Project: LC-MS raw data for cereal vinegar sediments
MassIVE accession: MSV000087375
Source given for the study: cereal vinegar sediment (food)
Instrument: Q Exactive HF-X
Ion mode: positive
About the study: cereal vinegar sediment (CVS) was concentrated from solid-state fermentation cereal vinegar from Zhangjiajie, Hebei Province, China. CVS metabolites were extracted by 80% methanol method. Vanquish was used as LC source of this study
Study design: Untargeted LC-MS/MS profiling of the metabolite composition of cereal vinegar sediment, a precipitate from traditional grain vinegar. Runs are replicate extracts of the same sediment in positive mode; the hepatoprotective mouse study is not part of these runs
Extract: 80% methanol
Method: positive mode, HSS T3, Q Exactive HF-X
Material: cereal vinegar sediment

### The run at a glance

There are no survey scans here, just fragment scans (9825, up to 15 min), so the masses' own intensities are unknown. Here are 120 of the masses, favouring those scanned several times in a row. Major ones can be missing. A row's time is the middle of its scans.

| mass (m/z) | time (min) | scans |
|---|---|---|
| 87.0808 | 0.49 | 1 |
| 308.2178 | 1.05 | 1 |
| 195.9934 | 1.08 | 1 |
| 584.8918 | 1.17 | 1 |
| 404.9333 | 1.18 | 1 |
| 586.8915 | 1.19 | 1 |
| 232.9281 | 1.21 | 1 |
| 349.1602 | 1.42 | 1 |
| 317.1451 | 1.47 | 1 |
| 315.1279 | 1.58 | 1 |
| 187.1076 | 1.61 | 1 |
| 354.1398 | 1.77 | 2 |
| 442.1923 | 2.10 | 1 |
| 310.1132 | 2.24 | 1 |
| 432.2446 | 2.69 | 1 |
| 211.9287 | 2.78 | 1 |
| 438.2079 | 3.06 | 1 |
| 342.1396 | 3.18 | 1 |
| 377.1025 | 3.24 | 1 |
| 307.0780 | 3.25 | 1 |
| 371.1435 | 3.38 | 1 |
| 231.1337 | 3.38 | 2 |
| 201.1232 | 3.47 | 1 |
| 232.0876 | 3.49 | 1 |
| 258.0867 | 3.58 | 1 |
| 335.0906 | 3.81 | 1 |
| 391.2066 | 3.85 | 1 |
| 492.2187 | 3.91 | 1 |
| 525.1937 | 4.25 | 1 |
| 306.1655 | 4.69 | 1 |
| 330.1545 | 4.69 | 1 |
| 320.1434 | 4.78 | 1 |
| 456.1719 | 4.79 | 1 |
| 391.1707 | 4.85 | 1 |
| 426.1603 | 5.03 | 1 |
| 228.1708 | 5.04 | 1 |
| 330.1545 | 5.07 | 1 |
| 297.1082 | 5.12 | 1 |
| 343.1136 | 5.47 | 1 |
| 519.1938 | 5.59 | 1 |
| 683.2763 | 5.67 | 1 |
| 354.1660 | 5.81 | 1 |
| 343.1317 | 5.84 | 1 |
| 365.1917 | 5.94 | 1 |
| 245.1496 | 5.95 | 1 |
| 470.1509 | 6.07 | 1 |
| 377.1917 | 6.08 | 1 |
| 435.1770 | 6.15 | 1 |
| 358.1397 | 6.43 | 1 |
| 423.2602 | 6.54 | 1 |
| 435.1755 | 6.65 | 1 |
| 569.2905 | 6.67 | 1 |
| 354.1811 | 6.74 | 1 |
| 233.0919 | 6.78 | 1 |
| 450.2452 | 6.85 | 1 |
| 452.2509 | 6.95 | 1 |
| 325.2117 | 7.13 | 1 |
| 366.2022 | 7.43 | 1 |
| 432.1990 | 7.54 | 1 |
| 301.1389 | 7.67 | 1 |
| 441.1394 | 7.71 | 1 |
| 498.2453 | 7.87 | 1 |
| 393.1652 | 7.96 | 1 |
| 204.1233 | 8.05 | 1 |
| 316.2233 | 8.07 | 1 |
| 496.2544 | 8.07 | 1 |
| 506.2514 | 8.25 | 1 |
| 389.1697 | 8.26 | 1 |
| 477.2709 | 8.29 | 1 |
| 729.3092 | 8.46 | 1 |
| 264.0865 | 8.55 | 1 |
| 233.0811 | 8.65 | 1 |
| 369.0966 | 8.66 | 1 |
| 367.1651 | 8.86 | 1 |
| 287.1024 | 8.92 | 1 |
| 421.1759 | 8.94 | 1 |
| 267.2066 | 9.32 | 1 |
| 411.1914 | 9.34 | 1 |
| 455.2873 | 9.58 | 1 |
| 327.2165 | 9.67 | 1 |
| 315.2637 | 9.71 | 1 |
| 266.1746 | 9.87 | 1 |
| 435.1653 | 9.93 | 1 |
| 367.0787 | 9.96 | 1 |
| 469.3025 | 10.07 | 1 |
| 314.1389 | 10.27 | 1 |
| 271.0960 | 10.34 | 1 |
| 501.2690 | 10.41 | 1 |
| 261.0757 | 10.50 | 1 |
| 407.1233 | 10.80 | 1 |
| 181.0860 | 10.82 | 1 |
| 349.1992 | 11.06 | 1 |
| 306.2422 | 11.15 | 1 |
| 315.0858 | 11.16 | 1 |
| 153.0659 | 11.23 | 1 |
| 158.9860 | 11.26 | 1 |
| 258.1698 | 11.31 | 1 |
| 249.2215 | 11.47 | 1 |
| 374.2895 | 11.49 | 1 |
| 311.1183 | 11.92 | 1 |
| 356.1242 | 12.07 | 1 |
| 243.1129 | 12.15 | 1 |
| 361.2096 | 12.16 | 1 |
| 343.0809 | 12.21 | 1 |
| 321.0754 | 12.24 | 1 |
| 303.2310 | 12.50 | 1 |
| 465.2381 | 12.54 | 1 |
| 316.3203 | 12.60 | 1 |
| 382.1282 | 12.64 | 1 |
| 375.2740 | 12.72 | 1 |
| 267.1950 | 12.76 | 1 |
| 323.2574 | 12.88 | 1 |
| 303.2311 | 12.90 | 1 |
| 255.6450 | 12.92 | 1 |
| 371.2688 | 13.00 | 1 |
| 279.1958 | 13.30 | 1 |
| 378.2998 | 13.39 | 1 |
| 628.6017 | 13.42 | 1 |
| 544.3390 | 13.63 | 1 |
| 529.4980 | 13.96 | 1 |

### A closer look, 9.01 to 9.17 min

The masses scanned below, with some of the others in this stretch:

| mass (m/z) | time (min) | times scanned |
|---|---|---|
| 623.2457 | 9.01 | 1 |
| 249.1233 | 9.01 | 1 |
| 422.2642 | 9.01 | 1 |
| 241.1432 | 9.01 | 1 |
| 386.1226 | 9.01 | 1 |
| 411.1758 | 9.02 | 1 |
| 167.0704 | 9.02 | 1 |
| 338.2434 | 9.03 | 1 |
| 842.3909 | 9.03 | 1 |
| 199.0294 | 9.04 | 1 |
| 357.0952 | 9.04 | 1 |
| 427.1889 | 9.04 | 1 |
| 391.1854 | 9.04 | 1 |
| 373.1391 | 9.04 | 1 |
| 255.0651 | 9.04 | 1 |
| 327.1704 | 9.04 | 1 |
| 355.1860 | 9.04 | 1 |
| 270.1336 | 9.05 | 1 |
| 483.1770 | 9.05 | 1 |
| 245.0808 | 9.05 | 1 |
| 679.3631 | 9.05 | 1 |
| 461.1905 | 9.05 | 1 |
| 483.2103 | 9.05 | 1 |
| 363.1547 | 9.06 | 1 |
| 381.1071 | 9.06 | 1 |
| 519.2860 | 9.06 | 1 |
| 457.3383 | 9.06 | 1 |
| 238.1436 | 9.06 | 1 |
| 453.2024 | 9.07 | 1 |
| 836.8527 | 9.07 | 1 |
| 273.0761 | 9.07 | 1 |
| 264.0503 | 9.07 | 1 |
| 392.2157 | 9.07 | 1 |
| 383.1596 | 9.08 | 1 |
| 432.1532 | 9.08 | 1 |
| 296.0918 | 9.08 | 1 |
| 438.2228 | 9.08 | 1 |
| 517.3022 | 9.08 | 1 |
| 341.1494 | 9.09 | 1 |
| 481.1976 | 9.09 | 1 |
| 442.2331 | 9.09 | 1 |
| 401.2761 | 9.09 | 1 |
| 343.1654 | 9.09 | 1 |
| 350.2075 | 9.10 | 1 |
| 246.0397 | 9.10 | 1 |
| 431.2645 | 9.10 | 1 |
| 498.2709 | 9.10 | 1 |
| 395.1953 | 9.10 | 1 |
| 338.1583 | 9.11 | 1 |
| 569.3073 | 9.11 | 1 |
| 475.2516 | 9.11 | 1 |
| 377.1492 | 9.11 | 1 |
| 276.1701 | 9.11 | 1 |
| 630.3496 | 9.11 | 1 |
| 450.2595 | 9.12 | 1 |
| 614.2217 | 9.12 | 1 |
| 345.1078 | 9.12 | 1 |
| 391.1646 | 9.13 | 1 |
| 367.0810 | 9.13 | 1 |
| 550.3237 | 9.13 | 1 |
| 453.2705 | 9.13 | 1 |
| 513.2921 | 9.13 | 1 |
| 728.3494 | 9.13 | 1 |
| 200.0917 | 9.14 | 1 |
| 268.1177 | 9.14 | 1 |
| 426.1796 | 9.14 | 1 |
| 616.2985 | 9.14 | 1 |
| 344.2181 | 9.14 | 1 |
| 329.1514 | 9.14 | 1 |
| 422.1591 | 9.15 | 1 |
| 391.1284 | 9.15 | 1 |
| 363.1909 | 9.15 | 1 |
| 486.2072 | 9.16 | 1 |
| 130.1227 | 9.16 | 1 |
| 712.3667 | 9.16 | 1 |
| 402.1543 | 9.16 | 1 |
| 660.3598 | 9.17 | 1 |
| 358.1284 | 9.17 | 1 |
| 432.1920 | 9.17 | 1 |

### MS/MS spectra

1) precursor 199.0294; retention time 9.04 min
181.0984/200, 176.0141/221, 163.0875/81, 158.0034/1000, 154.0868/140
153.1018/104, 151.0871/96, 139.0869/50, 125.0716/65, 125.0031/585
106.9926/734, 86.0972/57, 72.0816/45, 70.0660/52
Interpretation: Unassigned.

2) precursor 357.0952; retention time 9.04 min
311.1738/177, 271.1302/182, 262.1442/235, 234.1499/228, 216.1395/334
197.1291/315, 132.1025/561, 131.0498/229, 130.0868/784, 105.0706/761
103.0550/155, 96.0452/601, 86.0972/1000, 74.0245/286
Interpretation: Low-mass fragments fit 132.1025 C6H14NO2+, 130.0868 C6H12NO2+, 105.0706 C8H9+, 103.0550 C8H7+, 96.0452 C5H6NO+, 86.0972 C5H12N+, 74.0245 C2H4NO2+. Often a marker: 86.0972 (leucine or isoleucine immonium); isomers are possible.

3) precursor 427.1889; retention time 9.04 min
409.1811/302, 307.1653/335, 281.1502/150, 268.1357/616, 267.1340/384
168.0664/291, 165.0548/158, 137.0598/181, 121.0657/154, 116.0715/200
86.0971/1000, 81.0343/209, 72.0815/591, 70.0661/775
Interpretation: Mass differences fit H2O to 409.1811. Low-mass fragments fit 168.0664 C8H10NO3+, 121.0657 C8H9O+, 116.0715 C5H10NO2+, 86.0971 C5H12N+, 81.0343 C5H5O+, 72.0815 C4H10N+, 70.0661 C4H8N+. Often a marker: 86.0971 (leucine or isoleucine immonium), 70.0661 (proline immonium); isomers are possible.

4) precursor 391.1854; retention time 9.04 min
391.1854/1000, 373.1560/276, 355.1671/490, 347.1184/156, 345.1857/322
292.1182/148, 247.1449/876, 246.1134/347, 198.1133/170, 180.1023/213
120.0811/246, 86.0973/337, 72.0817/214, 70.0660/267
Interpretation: Candidate ion formulas, none certain: C20H27N2O6+, score 0.10. Mass differences fit 2 H2O to 355.1671. Low-mass fragments fit 120.0811 C8H10N+, 86.0973 C5H12N+, 72.0817 C4H10N+, 70.0660 C4H8N+. Often a marker: 120.0811 (phenylalanine immonium), 86.0973 (leucine or isoleucine immonium), 70.0660 (proline immonium); isomers are possible.

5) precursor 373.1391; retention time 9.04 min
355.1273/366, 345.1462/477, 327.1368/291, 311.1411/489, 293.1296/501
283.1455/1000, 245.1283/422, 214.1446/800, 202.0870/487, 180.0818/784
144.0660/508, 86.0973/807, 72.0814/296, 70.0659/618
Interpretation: Tentative composition C19H21N2O6+.
Peak assignments: 70.0659 C4H8N+; 72.0814 C4H10N+; 86.0973 C5H12N+; 144.0660 C6H10NO3+; 180.0818 C13H10N+; 202.0870 C12H12NO2+; 283.1455 C17H19N2O2+ (C2H2O4 lost); 293.1296 C18H17N2O2+ (CH4O4 lost); 311.1411 C18H19N2O3+ (CH2O3 lost); 345.1462 C18H21N2O5+ (CO lost)

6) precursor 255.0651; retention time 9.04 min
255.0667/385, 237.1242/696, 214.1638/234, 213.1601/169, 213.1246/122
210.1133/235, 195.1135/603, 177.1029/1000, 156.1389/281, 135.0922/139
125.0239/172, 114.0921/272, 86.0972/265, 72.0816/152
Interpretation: Low-mass fragments fit 135.0922 C8H11N2+, 125.0239 C6H5O3+, 114.0921 C6H12NO+, 86.0972 C5H12N+, 72.0816 C4H10N+. Often a marker: 86.0972 (leucine or isoleucine immonium); isomers are possible.

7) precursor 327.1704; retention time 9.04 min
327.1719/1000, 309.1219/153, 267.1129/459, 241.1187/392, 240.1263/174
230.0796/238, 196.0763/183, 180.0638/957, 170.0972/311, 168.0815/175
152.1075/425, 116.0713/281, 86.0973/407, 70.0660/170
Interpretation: Low-mass fragments fit 170.0972 C12H12N+, 152.1075 C9H14NO+, 116.0713 C5H10NO2+, 86.0973 C5H12N+, 70.0660 C4H8N+. Often a marker: 86.0973 (leucine or isoleucine immonium), 70.0660 (proline immonium); isomers are possible.

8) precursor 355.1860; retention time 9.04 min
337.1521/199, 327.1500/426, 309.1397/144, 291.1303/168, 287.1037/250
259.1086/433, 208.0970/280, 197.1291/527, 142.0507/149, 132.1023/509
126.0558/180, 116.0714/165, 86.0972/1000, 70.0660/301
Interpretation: Tentative composition C17H27N2O6+. A better scan would help confirm this.
Peak assignments: 70.0660 C4H8N+; 86.0972 C5H12N+; 116.0714 C5H10NO2+; 126.0558 C6H8NO2+; 132.1023 C6H14NO2+; 142.0507 C6H8NO3+; 197.1291 C10H17N2O2+; 208.0970 C11H14NO3+; 259.1086 C14H15N2O3+

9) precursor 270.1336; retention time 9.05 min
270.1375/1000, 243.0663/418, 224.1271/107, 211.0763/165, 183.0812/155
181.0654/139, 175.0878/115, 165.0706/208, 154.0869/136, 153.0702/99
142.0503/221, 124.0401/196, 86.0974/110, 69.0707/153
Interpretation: Probably not a sample metabolite as such: calcium adduct ion, CaC8H23N4O2Na+.

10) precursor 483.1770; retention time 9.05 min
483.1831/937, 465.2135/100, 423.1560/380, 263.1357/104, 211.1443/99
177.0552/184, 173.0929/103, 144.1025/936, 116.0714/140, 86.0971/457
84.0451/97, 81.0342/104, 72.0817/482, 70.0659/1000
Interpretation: Candidate ion formulas, none certain: C25H27N2O8+, score 0.12. Low-mass fragments fit 173.0929 C7H13N2O3+, 144.1025 C7H14NO2+, 116.0714 C5H10NO2+, 86.0971 C5H12N+, 84.0451 C4H6NO+, 81.0342 C5H5O+, 72.0817 C4H10N+, 70.0659 C4H8N+. Often a marker: 86.0971 (leucine or isoleucine immonium), 70.0659 (proline immonium); isomers are possible.

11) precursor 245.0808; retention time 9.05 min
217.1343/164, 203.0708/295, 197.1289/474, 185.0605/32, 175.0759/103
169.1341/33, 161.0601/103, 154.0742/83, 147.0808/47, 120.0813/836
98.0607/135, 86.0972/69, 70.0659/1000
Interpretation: Mass differences fit C2H2O to 203.0708. Low-mass fragments fit 98.0607 C5H8NO+, 86.0972 C5H12N+, 70.0659 C4H8N+. Often a marker: 70.0659 (proline immonium); isomers are possible.

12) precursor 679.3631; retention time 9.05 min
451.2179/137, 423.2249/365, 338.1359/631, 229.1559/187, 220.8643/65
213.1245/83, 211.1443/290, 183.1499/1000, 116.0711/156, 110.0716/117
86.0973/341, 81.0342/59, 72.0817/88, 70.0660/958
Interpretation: Low-mass fragments fit 116.0711 C5H10NO2+, 110.0716 C5H8N3+, 86.0973 C5H12N+, 81.0342 C5H5O+, 72.0817 C4H10N+, 70.0660 C4H8N+. Often a marker: 86.0973 (leucine or isoleucine immonium), 70.0660 (proline immonium); isomers are possible.

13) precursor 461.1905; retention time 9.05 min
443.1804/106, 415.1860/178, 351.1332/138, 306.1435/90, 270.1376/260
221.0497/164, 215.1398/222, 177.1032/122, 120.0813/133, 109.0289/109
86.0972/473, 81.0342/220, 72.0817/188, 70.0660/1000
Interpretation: Mass differences fit CH2O2 to 415.1860. Low-mass fragments fit 120.0813 C8H10N+, 109.0289 C6H5O2+, 86.0972 C5H12N+, 81.0342 C5H5O+, 72.0817 C4H10N+, 70.0660 C4H8N+. Often a marker: 86.0972 (leucine or isoleucine immonium), 70.0660 (proline immonium); isomers are possible.

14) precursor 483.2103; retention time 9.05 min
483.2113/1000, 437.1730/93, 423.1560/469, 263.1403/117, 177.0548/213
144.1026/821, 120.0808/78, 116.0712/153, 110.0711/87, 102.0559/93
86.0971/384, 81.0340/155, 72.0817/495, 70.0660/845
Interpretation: Candidate ion formulas, none certain: C24H32N2NaO7+, score 0.11. Low-mass fragments fit 144.1026 C7H14NO2+, 120.0808 C8H10N+, 116.0712 C5H10NO2+, 102.0559 C4H8NO2+, 86.0971 C5H12N+, 81.0340 C5H5O+, 72.0817 C4H10N+, 70.0660 C4H8N+. Often a marker: 86.0971 (leucine or isoleucine immonium), 70.0660 (proline immonium); isomers are possible.

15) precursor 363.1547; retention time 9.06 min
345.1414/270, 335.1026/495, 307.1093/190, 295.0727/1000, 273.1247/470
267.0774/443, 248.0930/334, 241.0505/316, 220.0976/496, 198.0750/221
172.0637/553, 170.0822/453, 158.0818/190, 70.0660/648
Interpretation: Tentative composition C18H23N2O6+. Another ion of the same compound would help confirm this.
Peak assignments: 70.0660 C4H8N+; 158.0818 C7H12NO3+; 170.0822 C8H12NO3+; 172.0637 C10H8N2O+•; 220.0976 C12H14NO3+; 248.0930 C13H14NO4+; 267.0774 C15H11N2O3+; 273.1247 C15H17N2O3+ (C3H6O3 lost)

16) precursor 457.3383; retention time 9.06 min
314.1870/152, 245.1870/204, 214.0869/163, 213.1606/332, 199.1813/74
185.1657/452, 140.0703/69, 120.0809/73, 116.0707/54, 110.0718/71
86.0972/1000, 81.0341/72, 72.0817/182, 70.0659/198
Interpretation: Ion C23H45N4O5+, likely [M+H]+ of C23H44N4O5; structure open.
Peak assignments: 70.0659 C4H8N+; 72.0817 C4H10N+; 81.0341 C5H5O+; 86.0972 C5H12N+; 110.0718 C5H8N3+; 116.0707 C5H10NO2+; 120.0809 C8H10N+; 185.1657 C10H21N2O+; 199.1813 C11H23N2O+; 213.1606 C11H21N2O2+; 214.0869 C13H12NO2+; 245.1870 C12H25N2O3+

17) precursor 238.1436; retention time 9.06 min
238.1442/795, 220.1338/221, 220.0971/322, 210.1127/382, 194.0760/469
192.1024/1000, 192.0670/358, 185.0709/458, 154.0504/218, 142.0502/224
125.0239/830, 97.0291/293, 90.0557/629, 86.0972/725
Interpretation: Ion C13H20NO3+, likely [M+H]+ of C13H19NO3; structure open.
Peak assignments: 86.0972 C5H12N+; 90.0557 C3H8NO2+; 97.0291 C5H5O2+; 125.0239 C6H5O3+; 142.0502 C6H8NO3+ (C7H12 lost); 154.0504 C7H8NO3+ (C6H12 lost); 192.1024 C11H14NO2+ (C2H6O lost); 210.1127 C11H16NO3+ (C2H4 lost); 220.1338 C13H18NO2+ (H2O lost); 238.1442 C13H20NO3+ (precursor)

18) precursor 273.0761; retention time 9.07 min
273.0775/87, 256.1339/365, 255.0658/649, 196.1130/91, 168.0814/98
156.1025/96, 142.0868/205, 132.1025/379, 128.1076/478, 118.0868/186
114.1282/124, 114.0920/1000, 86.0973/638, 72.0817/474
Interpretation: Mass differences fit H2O to 255.0658. Low-mass fragments fit 156.1025 C8H14NO2+, 142.0868 C7H12NO2+, 132.1025 C6H14NO2+, 128.1076 C7H14NO+, 118.0868 C5H12NO2+, 114.0920 C6H12NO+, 86.0973 C5H12N+, 72.0817 C4H10N+. Often a marker: 86.0973 (leucine or isoleucine immonium); isomers are possible.

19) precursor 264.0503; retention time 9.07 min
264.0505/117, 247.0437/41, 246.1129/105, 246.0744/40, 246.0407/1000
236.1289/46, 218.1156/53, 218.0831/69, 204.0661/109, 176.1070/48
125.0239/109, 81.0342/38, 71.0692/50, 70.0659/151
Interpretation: Ion C12H10NO6+, likely [M+H]+ of C12H9NO6; structure open.
Peak assignments: 125.0239 C6H5O3+; 246.0407 C12H8NO5+ (H2O lost); 264.0505 C12H10NO6+ (precursor)

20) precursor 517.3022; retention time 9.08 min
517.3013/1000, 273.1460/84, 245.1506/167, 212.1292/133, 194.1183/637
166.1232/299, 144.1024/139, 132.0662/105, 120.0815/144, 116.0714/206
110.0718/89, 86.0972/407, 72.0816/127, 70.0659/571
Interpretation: Candidate ion formulas, none certain: C27H41N4O6+, score 0.16. Low-mass fragments fit 166.1232 C10H16NO+, 144.1024 C7H14NO2+, 132.0662 C5H10NO3+, 120.0815 C8H10N+, 116.0714 C5H10NO2+, 110.0718 C5H8N3+, 86.0972 C5H12N+, 72.0816 C4H10N+, 70.0659 C4H8N+. Often a marker: 120.0815 (phenylalanine immonium), 86.0972 (leucine or isoleucine immonium), 70.0659 (proline immonium); isomers are possible.

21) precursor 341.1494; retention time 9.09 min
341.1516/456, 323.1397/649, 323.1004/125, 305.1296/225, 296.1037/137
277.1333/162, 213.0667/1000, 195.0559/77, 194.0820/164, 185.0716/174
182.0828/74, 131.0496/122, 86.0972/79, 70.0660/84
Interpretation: [M+H]+ of C19H20N2O4; a weak lead is Nonocarboline D, CC(O)CCCCC(=O)c1nc(C(=O)O)cc2c1[nH]c1ccccc12 or something close to it. Class: Harmala alkaloids.
Peak assignments: 70.0660 C4H8N+; 86.0972 C5H12N+; 131.0496 C9H7O+; 182.0828 C9H12NO3+; 185.0716 C11H9N2O+; 194.0820 C10H12NO3+; 195.0559 C12H7N2O+; 213.0667 C12H9N2O2+; 277.1333 C15H19NO4+•; 305.1296 C19H17N2O2+ (2 H2O lost); 323.1397 C19H19N2O3+ (H2O lost); 341.1516 C19H21N2O4+ (precursor)
Ranked candidates for C19H20N2O4 [M+H]+: Nonocarboline D, CC(O)CCCCC(=O)c1nc(C(=O)O)cc2c1[nH]c1ccccc12: 26%; Nonocarboline C, CC(C)(O)CCCC(=O)c1nc(C(=O)O)cc2c1[nH]c1ccccc12: 11%; none of these: 63%

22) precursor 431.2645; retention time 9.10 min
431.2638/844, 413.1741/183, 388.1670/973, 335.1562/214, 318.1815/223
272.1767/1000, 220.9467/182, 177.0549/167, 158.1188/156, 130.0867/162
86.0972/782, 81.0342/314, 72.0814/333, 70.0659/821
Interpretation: Low-mass fragments fit 158.1188 C8H16NO2+, 130.0867 C6H12NO2+, 86.0972 C5H12N+, 81.0342 C5H5O+, 72.0814 C4H10N+, 70.0659 C4H8N+. Often a marker: 86.0972 (leucine or isoleucine immonium), 70.0659 (proline immonium); isomers are possible.

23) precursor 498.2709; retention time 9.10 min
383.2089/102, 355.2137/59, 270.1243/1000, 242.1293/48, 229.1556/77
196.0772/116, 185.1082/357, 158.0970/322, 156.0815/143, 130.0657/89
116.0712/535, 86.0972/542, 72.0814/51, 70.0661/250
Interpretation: Ion C26H36N5O5+, likely [M+H]+ of C26H35N5O5; structure open. Class: Polypeptides.
Peak assignments: 70.0661 C4H8N+; 72.0814 C4H10N+; 86.0972 C5H12N+; 116.0712 C5H10NO2+; 130.0657 C9H8N+; 156.0815 C11H10N+; 158.0970 C11H12N+; 185.1082 C12H13N2+; 196.0772 C13H10NO+; 229.1556 C11H21N2O3+; 242.1293 C14H16N3O+; 270.1243 C15H16N3O2+; 355.2137 C20H27N4O2+; 383.2089 C21H27N4O3+

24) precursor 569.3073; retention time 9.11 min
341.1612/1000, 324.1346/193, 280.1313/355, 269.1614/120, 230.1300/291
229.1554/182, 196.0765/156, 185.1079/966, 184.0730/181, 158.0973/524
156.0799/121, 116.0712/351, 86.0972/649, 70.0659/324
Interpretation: Ion C29H41N6O6+, likely [M+H]+ of C29H40N6O6; structure open.
Peak assignments: 70.0659 C4H8N+; 86.0972 C5H12N+; 116.0712 C5H10NO2+; 158.0973 C11H12N+; 185.1079 C12H13N2+; 196.0765 C13H10NO+; 229.1554 C11H21N2O3+; 230.1300 C13H16N3O+; 269.1614 C12H21N4O3+; 280.1313 C13H18N3O4+; 341.1612 C18H21N4O3+

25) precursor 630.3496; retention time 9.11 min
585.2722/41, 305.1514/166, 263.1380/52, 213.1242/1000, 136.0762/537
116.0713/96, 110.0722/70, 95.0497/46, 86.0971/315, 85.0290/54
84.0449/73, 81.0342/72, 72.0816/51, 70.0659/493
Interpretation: Ion C32H48N5O8+, likely [M+H]+ of C32H47N5O8; structure open. Class: Polypeptides.
Peak assignments: 70.0659 C4H8N+; 72.0816 C4H10N+; 81.0342 C5H5O+; 84.0449 C4H6NO+; 85.0290 C4H5O2+; 86.0971 C5H12N+; 95.0497 C6H7O+; 110.0722 C5H8N3+; 116.0713 C5H10NO2+; 136.0762 C8H10NO+; 213.1242 C10H17N2O3+; 305.1514 C16H21N2O4+

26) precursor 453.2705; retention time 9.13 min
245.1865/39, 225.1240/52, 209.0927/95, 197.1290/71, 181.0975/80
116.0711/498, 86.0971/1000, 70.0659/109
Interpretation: The ion is C22H37N4O6+.
Peak assignments: 70.0659 C4H8N+; 86.0971 C5H12N+; 116.0711 C5H10NO2+; 181.0975 C9H13N2O2+; 197.1290 C10H17N2O2+; 209.0927 C10H13N2O3+; 225.1240 C11H17N2O3+

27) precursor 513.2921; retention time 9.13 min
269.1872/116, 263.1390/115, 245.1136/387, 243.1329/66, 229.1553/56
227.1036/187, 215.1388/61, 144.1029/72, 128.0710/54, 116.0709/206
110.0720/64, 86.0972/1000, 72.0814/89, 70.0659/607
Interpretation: Ion C24H41N4O8+, likely [M+H]+ of C24H40N4O8; structure open. Class: Carboxylic acids and derivatives.
Peak assignments: 70.0659 C4H8N+; 72.0814 C4H10N+; 86.0972 C5H12N+; 110.0720 C5H8N3+; 116.0709 C5H10NO2+; 128.0710 C6H10NO2+; 144.1029 C7H14NO2+; 227.1036 C10H15N2O4+; 229.1553 C11H21N2O3+; 245.1136 C10H17N2O5+; 269.1872 C14H25N2O3+

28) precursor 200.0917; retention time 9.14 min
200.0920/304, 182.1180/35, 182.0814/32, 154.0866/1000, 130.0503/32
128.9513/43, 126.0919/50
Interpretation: The ion is C9H14NO4+. Class: Carboxylic acids and derivatives.
Peak assignments: 126.0919 C7H12NO+ (C2H2O3 lost); 154.0866 C8H12NO2+ (CH2O2 lost); 200.0920 C9H14NO4+ (precursor)

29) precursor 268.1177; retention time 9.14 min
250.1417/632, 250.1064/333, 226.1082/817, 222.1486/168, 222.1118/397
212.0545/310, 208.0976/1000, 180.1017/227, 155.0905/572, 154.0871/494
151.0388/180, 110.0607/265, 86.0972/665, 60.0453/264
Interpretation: Ion C13H18NO5+, likely [M+H]+ of C13H17NO5; structure open. Class: Carboxylic acids and derivatives.
Peak assignments: 60.0453 C2H6NO+; 86.0972 C5H12N+; 110.0607 C6H8NO+; 151.0388 C8H7O3+; 154.0871 C8H12NO2+; 180.1017 C10H14NO2+ (C3H4O3 lost); 208.0976 C11H14NO3+ (C2H4O2 lost); 226.1082 C11H16NO4+ (C2H2O lost)

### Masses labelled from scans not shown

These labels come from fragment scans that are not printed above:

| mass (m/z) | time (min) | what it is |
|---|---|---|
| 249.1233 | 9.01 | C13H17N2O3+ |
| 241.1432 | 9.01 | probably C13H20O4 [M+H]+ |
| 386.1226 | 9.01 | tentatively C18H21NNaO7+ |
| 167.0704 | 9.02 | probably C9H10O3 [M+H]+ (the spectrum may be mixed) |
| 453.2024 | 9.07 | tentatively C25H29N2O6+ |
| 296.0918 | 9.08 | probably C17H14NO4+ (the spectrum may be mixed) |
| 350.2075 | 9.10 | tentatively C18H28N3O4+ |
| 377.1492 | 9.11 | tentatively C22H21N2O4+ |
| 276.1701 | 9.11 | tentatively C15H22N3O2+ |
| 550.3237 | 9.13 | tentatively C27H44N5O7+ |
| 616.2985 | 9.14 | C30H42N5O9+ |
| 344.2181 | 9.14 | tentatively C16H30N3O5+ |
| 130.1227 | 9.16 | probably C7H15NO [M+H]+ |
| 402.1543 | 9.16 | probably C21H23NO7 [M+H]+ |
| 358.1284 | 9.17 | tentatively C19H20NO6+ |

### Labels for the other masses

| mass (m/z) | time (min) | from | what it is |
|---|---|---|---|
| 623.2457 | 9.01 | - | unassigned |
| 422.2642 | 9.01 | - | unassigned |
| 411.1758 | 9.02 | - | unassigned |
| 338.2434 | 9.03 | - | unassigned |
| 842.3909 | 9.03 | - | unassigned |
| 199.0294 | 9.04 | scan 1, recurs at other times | unassigned (perhaps background, or a peak's tail) |
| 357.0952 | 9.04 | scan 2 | unassigned |
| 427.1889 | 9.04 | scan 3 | unassigned |
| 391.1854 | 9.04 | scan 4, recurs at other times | unassigned (perhaps background, or a peak's tail) |
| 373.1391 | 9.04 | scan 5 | tentatively C19H21N2O6+ |
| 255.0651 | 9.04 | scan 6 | unassigned |
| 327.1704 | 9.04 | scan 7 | unassigned |
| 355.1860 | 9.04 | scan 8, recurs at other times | tentatively C17H27N2O6+ (perhaps background, or a peak's tail) |
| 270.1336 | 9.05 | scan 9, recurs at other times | probably a calcium adduct ion (perhaps background, or a peak's tail) |
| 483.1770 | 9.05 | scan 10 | unassigned |
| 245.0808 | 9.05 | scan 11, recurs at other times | unassigned (perhaps background, or a peak's tail) |
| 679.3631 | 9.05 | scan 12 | unassigned |
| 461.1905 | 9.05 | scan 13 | unassigned |
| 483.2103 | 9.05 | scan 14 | unassigned |
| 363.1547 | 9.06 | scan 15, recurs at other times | tentatively C18H23N2O6+ (perhaps background, or a peak's tail) |
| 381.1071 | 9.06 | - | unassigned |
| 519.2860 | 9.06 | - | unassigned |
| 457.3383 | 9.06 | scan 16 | probably C23H44N4O5 [M+H]+ |
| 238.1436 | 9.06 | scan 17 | probably C13H19NO3 [M+H]+ |
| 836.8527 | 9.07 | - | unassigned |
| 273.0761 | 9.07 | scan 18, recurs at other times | unassigned (perhaps background, or a peak's tail) |
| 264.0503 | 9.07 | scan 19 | probably C12H9NO6 [M+H]+ |
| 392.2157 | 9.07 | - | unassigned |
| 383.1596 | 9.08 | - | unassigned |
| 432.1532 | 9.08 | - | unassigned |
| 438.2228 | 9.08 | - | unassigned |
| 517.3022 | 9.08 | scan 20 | unassigned |
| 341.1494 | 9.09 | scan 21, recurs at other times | tentatively Nonocarboline D or an isomer, C19H20N2O4 [M+H]+ (perhaps background, or a peak's tail) |
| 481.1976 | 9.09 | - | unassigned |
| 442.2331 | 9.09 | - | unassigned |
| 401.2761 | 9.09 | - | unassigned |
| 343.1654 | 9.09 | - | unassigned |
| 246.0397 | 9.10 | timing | probably [M+H-H2O]+ of the molecule that gives 264.0503 (C12H9NO6) |
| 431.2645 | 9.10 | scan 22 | unassigned |
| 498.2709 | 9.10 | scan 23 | probably C26H35N5O5 [M+H]+ |
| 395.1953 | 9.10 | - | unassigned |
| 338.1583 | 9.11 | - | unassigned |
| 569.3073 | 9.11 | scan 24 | probably C29H40N6O6 [M+H]+ |
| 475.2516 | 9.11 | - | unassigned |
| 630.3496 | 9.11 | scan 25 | probably C32H47N5O8 [M+H]+ |
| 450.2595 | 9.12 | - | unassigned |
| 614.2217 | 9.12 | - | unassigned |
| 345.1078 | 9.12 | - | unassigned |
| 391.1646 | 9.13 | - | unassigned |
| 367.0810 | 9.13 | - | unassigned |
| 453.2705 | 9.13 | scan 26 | C22H37N4O6+ |
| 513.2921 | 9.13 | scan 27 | probably C24H40N4O8 [M+H]+ |
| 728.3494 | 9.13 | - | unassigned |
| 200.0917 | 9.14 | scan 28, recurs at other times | C9H14NO4+ (perhaps background, or a peak's tail) |
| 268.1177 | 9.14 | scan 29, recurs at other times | probably C13H17NO5 [M+H]+ (perhaps background, or a peak's tail) |
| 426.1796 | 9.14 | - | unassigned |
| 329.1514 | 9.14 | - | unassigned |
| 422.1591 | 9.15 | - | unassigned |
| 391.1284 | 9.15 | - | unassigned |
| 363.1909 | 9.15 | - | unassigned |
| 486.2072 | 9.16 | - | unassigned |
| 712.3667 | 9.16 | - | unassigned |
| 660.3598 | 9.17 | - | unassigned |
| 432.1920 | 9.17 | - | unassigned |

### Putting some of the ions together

- At 9.07 min, 2 masses probably come from one molecule, C12H9NO6: 264.0503 [M+H]+ and 246.0397 [M+H-H2O]+.